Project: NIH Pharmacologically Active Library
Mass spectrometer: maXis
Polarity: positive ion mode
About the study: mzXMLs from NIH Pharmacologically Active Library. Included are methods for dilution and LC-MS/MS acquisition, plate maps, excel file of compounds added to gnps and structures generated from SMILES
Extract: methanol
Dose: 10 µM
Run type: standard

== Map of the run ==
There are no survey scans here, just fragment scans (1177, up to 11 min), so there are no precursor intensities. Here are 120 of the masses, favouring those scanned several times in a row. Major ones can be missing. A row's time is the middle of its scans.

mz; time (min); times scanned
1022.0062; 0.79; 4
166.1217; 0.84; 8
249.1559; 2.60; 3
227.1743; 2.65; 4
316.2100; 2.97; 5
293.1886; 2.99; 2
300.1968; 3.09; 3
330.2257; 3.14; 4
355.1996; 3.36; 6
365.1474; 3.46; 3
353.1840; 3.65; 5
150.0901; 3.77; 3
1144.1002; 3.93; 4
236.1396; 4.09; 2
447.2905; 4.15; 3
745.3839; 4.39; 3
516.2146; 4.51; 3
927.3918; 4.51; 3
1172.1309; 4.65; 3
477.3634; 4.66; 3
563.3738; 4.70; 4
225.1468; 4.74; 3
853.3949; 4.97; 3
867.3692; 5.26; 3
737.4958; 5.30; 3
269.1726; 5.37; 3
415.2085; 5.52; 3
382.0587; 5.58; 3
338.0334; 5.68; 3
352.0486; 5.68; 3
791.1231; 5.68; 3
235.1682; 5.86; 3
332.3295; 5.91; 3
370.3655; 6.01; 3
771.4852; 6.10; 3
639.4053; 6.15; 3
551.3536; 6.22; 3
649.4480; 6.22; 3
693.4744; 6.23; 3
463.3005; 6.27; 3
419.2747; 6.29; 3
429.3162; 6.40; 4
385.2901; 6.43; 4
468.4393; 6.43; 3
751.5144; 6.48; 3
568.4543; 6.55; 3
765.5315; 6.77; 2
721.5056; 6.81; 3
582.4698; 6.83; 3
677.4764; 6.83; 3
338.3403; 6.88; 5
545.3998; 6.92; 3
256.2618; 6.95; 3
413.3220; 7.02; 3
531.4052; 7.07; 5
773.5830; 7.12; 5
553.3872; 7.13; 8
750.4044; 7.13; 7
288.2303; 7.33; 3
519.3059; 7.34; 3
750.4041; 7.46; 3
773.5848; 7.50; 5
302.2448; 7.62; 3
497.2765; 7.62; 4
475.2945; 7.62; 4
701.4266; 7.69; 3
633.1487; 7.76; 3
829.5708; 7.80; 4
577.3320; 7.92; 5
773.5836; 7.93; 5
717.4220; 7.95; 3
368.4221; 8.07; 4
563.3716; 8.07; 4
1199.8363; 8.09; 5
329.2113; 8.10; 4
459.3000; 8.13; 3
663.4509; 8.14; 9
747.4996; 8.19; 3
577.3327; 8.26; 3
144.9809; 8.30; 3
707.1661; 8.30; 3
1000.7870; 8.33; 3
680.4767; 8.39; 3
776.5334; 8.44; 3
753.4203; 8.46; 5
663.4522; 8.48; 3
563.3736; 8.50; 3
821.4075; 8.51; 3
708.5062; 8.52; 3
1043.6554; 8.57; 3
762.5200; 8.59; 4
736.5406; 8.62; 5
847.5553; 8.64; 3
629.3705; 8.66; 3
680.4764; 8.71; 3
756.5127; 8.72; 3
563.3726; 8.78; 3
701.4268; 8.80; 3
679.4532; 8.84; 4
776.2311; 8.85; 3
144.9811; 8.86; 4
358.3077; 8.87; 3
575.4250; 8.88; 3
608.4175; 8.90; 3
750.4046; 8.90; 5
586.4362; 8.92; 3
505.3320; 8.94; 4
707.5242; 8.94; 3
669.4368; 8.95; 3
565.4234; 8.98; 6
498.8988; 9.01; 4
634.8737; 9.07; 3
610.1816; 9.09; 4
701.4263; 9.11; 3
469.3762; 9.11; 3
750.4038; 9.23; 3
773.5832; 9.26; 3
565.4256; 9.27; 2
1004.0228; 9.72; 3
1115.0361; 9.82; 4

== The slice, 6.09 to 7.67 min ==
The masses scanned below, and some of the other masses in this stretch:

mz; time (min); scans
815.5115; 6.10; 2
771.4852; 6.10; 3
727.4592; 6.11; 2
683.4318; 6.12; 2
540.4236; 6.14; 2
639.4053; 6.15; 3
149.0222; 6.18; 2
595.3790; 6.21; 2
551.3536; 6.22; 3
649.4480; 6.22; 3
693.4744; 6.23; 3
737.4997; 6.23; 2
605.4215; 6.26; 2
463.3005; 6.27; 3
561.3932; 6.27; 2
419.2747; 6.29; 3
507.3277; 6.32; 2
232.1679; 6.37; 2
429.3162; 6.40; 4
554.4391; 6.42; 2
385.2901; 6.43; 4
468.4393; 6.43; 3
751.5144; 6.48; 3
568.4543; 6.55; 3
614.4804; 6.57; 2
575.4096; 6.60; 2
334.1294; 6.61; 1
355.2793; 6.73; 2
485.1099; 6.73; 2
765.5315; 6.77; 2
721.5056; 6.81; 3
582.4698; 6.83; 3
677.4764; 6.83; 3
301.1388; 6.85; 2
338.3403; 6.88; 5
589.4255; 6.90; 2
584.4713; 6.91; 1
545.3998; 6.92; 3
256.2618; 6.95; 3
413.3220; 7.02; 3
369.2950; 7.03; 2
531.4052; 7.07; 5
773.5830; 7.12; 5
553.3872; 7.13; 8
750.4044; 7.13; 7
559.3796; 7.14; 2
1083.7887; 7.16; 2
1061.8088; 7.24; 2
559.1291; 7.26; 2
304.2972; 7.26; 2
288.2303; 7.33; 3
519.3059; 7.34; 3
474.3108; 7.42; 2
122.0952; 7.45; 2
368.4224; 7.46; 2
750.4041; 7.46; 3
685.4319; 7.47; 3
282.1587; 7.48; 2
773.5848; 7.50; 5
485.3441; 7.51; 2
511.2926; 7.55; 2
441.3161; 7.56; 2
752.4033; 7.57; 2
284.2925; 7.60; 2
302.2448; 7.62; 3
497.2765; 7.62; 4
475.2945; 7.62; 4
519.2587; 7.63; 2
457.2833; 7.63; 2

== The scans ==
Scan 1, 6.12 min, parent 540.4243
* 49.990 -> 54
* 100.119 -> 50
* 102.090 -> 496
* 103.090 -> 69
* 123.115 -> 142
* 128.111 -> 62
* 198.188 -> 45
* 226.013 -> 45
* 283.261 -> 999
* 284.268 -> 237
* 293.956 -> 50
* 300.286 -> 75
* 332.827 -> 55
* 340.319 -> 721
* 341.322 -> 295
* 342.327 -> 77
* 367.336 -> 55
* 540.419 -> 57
Ion C31H58NO6+, likely [M+H]+ of C31H57NO6; structure open.
Peak formulas, by exact mass: 102.090: C5H12NO+ | 123.115: C9H15+ | 283.261: C18H35O2+ | 300.286: C18H38NO2+ | 340.319: C21H42NO2+ | 540.419: C31H58NO6+ precursor
Chance of each structure for C31H57NO6 [M+H]+: CCCCCCCCCCCCCCCC(=O)OCCN1C(C)(C)CC(OC(=O)CCC(=O)O)CC1(C)C (in silico): 0.23 | none of these: 0.77

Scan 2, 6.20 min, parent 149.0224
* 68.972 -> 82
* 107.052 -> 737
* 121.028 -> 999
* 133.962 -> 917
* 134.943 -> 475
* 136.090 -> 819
Ion formula probably C8H5O3+. May be an in-source fragment. Some main peaks are unassigned, so the spectrum may be mixed.

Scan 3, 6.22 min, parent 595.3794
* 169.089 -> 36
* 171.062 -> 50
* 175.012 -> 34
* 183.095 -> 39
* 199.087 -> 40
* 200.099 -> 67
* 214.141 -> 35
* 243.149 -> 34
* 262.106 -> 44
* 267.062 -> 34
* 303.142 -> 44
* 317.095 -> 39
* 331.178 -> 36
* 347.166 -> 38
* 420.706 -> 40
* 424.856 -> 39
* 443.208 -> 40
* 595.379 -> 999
Ion formula probably C33H55O9+. This scan alone may not settle the call.

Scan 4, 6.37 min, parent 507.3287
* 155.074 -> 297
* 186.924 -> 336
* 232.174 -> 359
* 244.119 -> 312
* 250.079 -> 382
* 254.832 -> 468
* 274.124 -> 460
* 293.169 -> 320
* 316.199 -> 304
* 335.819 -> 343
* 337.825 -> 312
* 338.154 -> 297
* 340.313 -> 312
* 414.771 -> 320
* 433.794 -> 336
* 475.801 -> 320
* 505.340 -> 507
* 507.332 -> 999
Ion formula probably C29H47O7+. This scan alone may not settle the call. Some main peaks are unassigned, so the spectrum may be mixed.

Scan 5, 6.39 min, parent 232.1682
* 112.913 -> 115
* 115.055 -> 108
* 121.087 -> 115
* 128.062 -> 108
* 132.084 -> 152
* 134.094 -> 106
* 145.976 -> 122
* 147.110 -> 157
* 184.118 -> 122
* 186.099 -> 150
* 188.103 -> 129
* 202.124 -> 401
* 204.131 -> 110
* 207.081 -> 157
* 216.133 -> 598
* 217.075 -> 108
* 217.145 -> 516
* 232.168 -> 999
Ion formula probably C15H22NO+. This scan alone may not settle the call. Some main peaks are unassigned, so the spectrum may be mixed.

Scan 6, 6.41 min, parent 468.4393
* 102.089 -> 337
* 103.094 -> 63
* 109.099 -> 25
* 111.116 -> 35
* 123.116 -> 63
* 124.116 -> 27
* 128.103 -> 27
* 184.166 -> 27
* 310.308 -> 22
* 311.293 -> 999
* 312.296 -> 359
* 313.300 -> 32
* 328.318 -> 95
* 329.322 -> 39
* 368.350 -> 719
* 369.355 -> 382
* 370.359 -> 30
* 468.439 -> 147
Tentatively CCCCCCCCCCCCCCCCCC(=O)OCCN1C(C)(C)CC(O)CC1(C)C or a related isomer (C29H57NO3, [M+H]+).
Peak formulas, by exact mass: 102.089: C5H12NO+ | 123.116: C9H15+ | 311.293: C20H39O2+ | 328.318: C20H42NO2+ | 368.350: C23H46NO2+ | 468.439: C29H58NO3+ precursor

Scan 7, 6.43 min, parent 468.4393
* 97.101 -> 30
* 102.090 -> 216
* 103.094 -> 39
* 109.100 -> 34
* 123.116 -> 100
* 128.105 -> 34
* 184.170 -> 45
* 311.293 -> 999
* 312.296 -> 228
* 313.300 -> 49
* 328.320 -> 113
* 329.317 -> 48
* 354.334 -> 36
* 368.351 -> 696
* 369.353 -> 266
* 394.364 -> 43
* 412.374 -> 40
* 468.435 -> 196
Tentatively CCCCCCCCCCCCCCCCCC(=O)OCCN1C(C)(C)CC(O)CC1(C)C or a related isomer (C29H57NO3, [M+H]+). Class: Fatty Acyls.
Peak formulas, by exact mass: 102.090: C5H12NO+ | 123.116: C9H15+ | 184.170: C11H22NO+ | 311.293: C20H39O2+ | 328.320: C20H42NO2+ | 368.351: C23H46NO2+ | 394.364: C25H48NO2+ loss of C4H10O | 468.435: C29H58NO3+ precursor

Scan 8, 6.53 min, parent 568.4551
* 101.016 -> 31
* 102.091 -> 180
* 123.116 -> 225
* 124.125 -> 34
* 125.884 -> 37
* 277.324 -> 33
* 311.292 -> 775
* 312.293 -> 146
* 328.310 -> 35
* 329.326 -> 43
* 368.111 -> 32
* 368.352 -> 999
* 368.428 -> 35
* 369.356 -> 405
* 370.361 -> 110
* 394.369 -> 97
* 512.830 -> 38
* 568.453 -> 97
Ion C33H62NO6+, likely [M+H]+ of C33H61NO6; structure open.
Peak formulas, by exact mass: 102.091: C5H12NO+ | 123.116: C9H15+ | 311.292: C20H39O2+ | 368.352: C23H46NO2+ | 394.369: C25H48NO2+ | 568.453: C33H62NO6+ precursor
Chance of each structure for C33H61NO6 [M+H]+: CCCCCCCCCCCCCCCCCC(=O)OCCN1C(C)(C)CC(OC(=O)CCC(=O)O)CC1(C)C (in silico): 0.21 | none of these: 0.79

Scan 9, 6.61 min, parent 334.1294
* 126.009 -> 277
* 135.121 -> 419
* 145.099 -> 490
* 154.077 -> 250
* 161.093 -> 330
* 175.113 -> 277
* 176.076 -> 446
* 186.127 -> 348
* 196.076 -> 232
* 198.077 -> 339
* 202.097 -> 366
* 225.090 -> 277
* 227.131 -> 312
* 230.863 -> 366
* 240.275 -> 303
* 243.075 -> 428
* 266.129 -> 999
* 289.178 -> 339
Ion formula probably C12H25NNaO6S+. The call may need more than this one scan.

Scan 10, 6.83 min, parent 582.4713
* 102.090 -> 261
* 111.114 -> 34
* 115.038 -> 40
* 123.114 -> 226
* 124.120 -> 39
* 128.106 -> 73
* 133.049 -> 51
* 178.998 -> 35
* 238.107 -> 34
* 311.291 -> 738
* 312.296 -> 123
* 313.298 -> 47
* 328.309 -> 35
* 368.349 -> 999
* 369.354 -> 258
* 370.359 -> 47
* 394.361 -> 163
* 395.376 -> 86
Ion formula C34H64NO6+; adduct and structure open.
Peak formulas, by exact mass: 102.090: C5H12NO+ | 128.106: C7H14NO+ | 133.049: C5H9O4+ | 311.291: C20H39O2+ | 368.349: C23H46NO2+

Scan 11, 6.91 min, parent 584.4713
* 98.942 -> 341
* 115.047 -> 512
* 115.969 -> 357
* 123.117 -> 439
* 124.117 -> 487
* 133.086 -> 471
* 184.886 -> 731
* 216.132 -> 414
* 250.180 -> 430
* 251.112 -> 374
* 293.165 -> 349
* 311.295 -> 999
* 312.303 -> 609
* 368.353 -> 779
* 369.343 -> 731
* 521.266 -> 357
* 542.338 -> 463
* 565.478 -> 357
Ion formula probably C34H64NO6+. The selected precursor is its M+2 isotope peak.

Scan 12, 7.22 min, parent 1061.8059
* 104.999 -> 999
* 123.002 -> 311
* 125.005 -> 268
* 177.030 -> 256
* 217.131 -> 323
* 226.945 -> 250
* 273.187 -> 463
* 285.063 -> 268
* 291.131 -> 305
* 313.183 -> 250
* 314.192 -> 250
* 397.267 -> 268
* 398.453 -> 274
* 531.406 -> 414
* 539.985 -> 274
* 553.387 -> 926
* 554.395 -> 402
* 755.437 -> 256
Ion formula probably C66H109O10+. This ion alone may not settle the call. Some main peaks are unassigned, so the spectrum may be mixed.

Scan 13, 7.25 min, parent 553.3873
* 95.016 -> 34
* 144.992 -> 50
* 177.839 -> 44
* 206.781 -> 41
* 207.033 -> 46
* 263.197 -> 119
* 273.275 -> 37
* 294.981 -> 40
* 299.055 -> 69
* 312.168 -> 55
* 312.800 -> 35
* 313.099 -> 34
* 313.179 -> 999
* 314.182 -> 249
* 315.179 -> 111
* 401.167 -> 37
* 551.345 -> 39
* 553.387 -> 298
Tentatively vitamin e succinate, Cc1c(C)c2c(c(C)c1OC(=O)CCC(=O)O)CCC(C)(CCCC(C)CCCC(C)CCCC(C)C)O2 or a related isomer (C33H54O5, [M+Na]+).

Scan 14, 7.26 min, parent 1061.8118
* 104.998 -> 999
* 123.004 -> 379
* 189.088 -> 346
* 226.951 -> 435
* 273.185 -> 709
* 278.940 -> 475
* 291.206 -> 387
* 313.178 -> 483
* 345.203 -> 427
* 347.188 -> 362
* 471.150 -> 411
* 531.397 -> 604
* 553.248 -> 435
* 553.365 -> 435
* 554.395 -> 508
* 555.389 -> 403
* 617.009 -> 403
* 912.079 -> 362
Ion formula probably C60H117O10S2+. This ion alone may not settle the call. Some main peaks are unassigned, so the spectrum may be mixed.

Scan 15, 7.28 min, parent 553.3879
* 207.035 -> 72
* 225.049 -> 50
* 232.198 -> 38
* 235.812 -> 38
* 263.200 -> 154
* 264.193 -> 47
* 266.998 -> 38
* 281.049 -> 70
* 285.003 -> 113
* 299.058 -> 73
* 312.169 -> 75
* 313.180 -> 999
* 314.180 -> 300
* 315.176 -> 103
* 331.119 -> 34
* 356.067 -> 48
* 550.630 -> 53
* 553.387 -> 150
Tentatively vitamin e succinate, Cc1c(C)c2c(c(C)c1OC(=O)CCC(=O)O)CCC(C)(CCCC(C)CCCC(C)CCCC(C)C)O2 or a related isomer (C33H54O5, [M+Na]+). This scan alone may not settle the call.
Peak formulas, by exact mass: 225.049: C12H10NaO3+ | 553.387: C33H54NaO5+ precursor

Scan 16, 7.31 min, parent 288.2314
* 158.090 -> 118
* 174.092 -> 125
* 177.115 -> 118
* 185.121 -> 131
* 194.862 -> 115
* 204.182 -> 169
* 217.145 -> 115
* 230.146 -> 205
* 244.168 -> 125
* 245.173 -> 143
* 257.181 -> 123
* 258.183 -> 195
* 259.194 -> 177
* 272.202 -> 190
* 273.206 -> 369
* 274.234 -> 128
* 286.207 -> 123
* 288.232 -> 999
Ion formula probably C19H30NO+.

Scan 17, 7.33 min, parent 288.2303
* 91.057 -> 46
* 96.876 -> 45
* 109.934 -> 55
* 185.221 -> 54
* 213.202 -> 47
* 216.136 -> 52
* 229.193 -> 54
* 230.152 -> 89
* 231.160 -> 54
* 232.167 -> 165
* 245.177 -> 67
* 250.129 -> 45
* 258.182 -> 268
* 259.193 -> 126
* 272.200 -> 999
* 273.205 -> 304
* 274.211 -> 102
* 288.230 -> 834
Ion formula probably C19H30NO+. This scan alone may not settle the call.
Peak formulas, by exact mass: 216.136: C14H18NO+ loss of C5H12 | 229.193: C17H25+ loss of C2H5NO | 230.152: C15H20NO+ loss of C4H10 | 232.167: C15H22NO+ loss of C4H8 | 258.182: C17H24NO+ loss of C2H6 | 272.200: C18H26NO+ loss of CH4 | 288.230: C19H30NO+ precursor

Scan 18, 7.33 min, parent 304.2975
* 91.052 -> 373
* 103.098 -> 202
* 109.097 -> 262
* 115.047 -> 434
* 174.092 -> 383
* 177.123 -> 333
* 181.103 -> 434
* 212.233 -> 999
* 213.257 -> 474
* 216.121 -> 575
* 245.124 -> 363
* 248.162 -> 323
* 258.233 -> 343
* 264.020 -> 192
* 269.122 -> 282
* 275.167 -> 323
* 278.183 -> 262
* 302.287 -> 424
Ion formula probably C21H38N+. Some main peaks are unassigned, so the spectrum may be mixed.

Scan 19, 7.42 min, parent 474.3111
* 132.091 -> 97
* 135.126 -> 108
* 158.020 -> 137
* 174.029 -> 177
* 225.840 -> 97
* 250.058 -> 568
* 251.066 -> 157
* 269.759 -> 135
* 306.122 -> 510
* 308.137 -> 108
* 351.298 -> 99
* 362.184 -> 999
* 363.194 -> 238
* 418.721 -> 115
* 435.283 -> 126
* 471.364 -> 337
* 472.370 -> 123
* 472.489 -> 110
Ion formula probably C28H45NO3P+. This scan alone may not settle the call.

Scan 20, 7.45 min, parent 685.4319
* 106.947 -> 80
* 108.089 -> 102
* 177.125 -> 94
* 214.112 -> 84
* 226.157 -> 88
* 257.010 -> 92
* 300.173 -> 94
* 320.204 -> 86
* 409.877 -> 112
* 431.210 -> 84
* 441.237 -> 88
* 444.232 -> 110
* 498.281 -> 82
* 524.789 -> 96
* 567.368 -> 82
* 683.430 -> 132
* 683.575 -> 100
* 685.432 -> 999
Ion formula probably C42H63NaO4P+. This ion alone may not settle the call.

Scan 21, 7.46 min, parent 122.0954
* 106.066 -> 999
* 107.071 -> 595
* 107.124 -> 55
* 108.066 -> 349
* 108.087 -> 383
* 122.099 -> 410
Tentatively N,N-Dimethylaniline, CN(C)c1ccccc1 (C8H11N, [M+H]+).
Peak formulas, by exact mass: 106.066: C7H8N+ loss of CH4
Chance of each structure for C8H11N [M+H]+: N,N-Dimethylaniline, CN(C)c1ccccc1: 0.65 | none of these: 0.35

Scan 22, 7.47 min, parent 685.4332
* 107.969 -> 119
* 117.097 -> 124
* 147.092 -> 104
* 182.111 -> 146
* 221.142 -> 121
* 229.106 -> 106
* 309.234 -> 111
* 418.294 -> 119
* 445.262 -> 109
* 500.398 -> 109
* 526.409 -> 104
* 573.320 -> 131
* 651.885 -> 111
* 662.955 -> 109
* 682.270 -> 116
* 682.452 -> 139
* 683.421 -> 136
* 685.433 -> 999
Ion formula probably C42H63NaO4P+. This ion alone may not settle the call.

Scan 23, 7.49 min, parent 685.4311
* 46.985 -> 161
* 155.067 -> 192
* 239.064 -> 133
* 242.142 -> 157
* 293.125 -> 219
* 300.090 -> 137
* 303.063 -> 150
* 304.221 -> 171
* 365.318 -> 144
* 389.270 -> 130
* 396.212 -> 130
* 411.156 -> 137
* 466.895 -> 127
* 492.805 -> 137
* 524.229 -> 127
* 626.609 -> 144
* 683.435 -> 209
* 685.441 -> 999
Ion formula probably C42H63NaO4P+. This ion alone may not settle the call.

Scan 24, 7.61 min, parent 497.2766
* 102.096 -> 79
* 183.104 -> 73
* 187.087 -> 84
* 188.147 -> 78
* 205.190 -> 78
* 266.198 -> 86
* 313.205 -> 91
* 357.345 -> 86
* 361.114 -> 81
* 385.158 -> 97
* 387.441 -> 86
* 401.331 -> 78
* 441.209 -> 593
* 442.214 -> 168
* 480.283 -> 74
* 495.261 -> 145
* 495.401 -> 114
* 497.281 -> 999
Ion formula probably C28H43NaO4P+. This ion alone may not settle the call.

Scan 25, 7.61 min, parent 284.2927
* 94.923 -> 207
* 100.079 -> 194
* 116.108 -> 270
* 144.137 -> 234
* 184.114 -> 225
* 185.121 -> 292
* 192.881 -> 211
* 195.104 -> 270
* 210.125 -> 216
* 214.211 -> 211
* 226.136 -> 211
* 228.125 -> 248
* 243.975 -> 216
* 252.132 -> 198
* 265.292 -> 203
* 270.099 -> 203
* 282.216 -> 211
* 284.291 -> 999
Ion formula probably C18H38NO+. This scan alone may not settle the call. Some main peaks are unassigned, so the spectrum may be mixed.

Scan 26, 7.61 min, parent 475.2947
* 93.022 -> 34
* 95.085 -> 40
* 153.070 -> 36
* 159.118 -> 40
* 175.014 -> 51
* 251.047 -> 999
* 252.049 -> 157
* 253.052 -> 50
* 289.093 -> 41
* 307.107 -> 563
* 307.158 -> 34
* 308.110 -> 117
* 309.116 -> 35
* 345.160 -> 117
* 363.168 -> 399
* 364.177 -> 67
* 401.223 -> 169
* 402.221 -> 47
Tentatively bis(2,4-ditert-butylphenyl) hydrogen phosphate, CC(C)(C)c1ccc(OP(=O)(O)Oc2ccc(C(C)(C)C)cc2C(C)(C)C)c(C(C)(C)C)c1 (C28H43O4P, [M+H]+). Class: Organic phosphoric acids and derivatives.
Peak formulas, by exact mass: 95.085: C7H11+ | 159.118: C12H15+ | 175.014: C6H8O4P+ | 307.107: C16H20O4P+ | 345.160: C20H26O3P+ | 363.168: C20H28O4P+ | 401.223: C24H34O3P+ loss of C4H10O
Chance of each structure for C28H43O4P [M+H]+: bis(2,4-ditert-butylphenyl) hydrogen phosphate, CC(C)(C)c1ccc(OP(=O)(O)Oc2ccc(C(C)(C)C)cc2C(C)(C)C)c(C(C)(C)C)c1: 0.67 | none of these: 0.33

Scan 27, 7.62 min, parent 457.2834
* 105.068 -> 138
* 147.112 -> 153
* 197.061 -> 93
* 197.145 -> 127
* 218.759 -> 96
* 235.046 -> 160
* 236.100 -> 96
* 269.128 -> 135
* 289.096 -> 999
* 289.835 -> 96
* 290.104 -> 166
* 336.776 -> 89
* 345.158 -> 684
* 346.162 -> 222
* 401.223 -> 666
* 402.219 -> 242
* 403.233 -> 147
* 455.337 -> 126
Ion formula probably C28H42O3P+. This ion alone may not settle the call.
Peak formulas, by exact mass: 105.068: C8H9+ | 269.128: C14H22O3P+ | 289.096: C16H18O3P+ | 345.158: C20H26O3P+ | 401.223: C24H34O3P+ loss of C4H8

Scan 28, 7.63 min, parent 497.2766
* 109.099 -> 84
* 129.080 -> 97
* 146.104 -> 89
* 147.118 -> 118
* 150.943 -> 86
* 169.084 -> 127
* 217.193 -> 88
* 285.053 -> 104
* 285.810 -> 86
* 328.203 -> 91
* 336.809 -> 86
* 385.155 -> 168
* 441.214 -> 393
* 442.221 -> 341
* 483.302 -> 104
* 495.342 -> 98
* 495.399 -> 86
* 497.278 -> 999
Elutes with scan 26, and together they fit one molecule, C28H43O4P, as [M+H]+ there and [M+Na]+ here. That would make the ion C28H43NaO4P+.

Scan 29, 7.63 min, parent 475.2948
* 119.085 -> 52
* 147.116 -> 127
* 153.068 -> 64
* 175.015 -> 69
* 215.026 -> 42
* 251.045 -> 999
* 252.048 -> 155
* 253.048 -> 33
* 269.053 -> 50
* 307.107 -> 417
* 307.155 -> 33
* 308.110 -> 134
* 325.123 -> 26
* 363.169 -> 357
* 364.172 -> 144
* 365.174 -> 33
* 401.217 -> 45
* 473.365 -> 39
Ion C28H44O4P+, likely [M+H]+ of C28H43O4P; structure open. Class: Organic phosphoric acids and derivatives.
Peak formulas, by exact mass: 119.085: C9H11+ | 147.116: C11H15+ | 175.015: C6H8O4P+ | 251.045: C12H12O4P+ | 307.107: C16H20O4P+ | 363.169: C20H28O4P+

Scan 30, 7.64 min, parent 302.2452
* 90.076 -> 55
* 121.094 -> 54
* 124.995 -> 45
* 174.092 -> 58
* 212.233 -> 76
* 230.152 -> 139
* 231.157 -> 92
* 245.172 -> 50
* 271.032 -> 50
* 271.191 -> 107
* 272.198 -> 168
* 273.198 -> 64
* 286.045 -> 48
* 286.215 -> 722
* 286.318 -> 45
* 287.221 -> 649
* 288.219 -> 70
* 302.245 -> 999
Ion formula probably C20H32NO+.
Peak formulas, by exact mass: 174.092: C11H12NO+ | 230.152: C15H20NO+ loss of C5H12 | 272.198: C18H26NO+ loss of C2H6 | 286.215: C19H28NO+ loss of CH4 | 302.245: C20H32NO+ precursor

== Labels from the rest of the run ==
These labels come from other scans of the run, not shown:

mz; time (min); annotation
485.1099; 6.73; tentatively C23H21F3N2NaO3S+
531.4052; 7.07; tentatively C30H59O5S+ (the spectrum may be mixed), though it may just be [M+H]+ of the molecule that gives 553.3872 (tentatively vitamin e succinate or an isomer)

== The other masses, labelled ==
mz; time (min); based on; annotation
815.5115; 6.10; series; likely a PEG-type polymer or detergent, in a series with steps of C2H4O
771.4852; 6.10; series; likely a PEG-type polymer or detergent, in a series with steps of C2H4O
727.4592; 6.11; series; likely a PEG-type polymer or detergent, in a series with steps of C2H4O
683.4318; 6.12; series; likely a PEG-type polymer or detergent, in a series with steps of C2H4O
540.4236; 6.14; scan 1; probably C31H57NO6 [M+H]+
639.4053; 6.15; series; likely a PEG-type polymer or detergent, in a series with steps of C2H4O
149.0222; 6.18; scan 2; tentatively C8H5O3+ (the spectrum may be mixed)
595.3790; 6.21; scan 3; tentatively C33H55O9+, in a PEG-type series, so probably a contaminant
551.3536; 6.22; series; likely a PEG-type polymer or detergent, in a series with steps of C2H4O
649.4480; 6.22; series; likely a PEG-type polymer or detergent, in a series with steps of C2H4O
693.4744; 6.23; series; likely a PEG-type polymer or detergent, in a series with steps of C2H4O
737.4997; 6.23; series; likely a PEG-type polymer or detergent, in a series with steps of C2H4O
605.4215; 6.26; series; likely a PEG-type polymer or detergent, in a series with steps of C2H4O
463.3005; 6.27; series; likely a PEG-type polymer or detergent, in a series with steps of C2H4O
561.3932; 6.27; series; likely a PEG-type polymer or detergent, in a series with steps of C2H4O
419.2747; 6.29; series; likely a PEG-type polymer or detergent, in a series with steps of C2H4O
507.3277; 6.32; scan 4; tentatively C29H47O7+ (the spectrum may be mixed), in a PEG-type series, so probably a contaminant
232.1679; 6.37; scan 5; tentatively C15H22NO+ (the spectrum may be mixed)
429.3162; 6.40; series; likely a PEG-type polymer or detergent, in a series with steps of C2H4O
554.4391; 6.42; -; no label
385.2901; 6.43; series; likely a PEG-type polymer or detergent, in a series with steps of C2H4O
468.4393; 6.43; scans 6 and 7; tentatively CCCCCCCCCCCCCCCCCC(=O)OCCN1C(C)(C)CC(O)CC1(C)C or an isomer, C29H57NO3 [M+H]+, usually a lab contaminant
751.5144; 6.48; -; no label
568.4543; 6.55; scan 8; probably C33H61NO6 [M+H]+
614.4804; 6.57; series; likely a PEG-type polymer or detergent, in a series with steps of C2H4O
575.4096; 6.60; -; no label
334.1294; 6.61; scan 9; tentatively C12H25NNaO6S+
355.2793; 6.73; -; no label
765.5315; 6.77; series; likely a PEG-type polymer or detergent, in a series with steps of C2H4O
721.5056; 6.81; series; likely a PEG-type polymer or detergent, in a series with steps of C2H4O
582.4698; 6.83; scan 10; C34H64NO6+
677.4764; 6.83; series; likely a PEG-type polymer or detergent, in a series with steps of C2H4O
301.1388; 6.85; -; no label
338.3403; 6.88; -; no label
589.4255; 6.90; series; likely a PEG-type polymer or detergent, in a series with steps of C2H4O
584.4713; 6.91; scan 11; perhaps an isotope peak of C34H64NO6+
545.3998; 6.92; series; likely a PEG-type polymer or detergent, in a series with steps of C2H4O
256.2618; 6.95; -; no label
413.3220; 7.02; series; likely a PEG-type polymer or detergent, in a series with steps of C2H4O
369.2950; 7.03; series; likely a PEG-type polymer or detergent, in a series with steps of C2H4O
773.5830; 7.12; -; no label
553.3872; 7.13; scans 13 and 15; tentatively vitamin e succinate or an isomer, C33H54O5 [M+Na]+
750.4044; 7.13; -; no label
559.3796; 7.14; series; likely a PEG-type polymer or detergent, in a series with steps of C2H4O
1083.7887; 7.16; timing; probably [2M+Na]+ of the molecule that gives 553.3872 (tentatively vitamin e succinate or an isomer)
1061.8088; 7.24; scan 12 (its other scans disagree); tentatively C66H109O10+ (the spectrum may be mixed)
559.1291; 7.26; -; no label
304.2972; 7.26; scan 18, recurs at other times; tentatively C21H38N+ (the spectrum may be mixed) (perhaps background, or a peak's tail)
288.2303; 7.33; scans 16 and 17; tentatively C19H30NO+
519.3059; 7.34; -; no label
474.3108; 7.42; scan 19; tentatively C28H45NO3P+
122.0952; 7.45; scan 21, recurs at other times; tentatively N,N-Dimethylaniline, C8H11N [M+H]+, usually a lab contaminant (perhaps background, or a peak's tail)
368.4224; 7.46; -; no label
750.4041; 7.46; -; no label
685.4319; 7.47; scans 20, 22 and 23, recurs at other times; tentatively C42H63NaO4P+ (perhaps background, or a peak's tail)
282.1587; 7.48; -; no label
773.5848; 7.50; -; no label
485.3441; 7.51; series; likely a PEG-type polymer or detergent, in a series with steps of C2H4O
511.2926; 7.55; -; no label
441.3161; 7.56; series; likely a PEG-type polymer or detergent, in a series with steps of C2H4O
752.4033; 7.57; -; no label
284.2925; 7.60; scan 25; tentatively C18H38NO+ (the spectrum may be mixed)
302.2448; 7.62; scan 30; tentatively C20H32NO+
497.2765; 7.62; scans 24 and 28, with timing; probably [M+Na]+ of the molecule that gives 475.2945 (C28H43O4P), usually a lab contaminant
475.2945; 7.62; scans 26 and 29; tentatively bis(2,4-ditert-butylphenyl) hydrogen phosphate, C28H43O4P [M+H]+, usually a lab contaminant
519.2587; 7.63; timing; probably [M+2Na-H]+ of the molecule that gives 475.2945 (C28H43O4P), usually a lab contaminant
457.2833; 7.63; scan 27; tentatively C28H42O3P+

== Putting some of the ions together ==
- At 7.13 min, 2 masses probably come from one molecule, tentatively vitamin e succinate or an isomer (C33H54O5): 553.3872 [M+Na]+ and 1083.7887 [2M+Na]+.
- At 7.62 min, 3 masses probably come from one molecule, tentatively bis(2,4-ditert-butylphenyl) hydrogen phosphate (C28H43O4P), usually a lab contaminant: 475.2945 [M+H]+, 497.2765 [M+Na]+ and 519.2587 [M+2Na-H]+.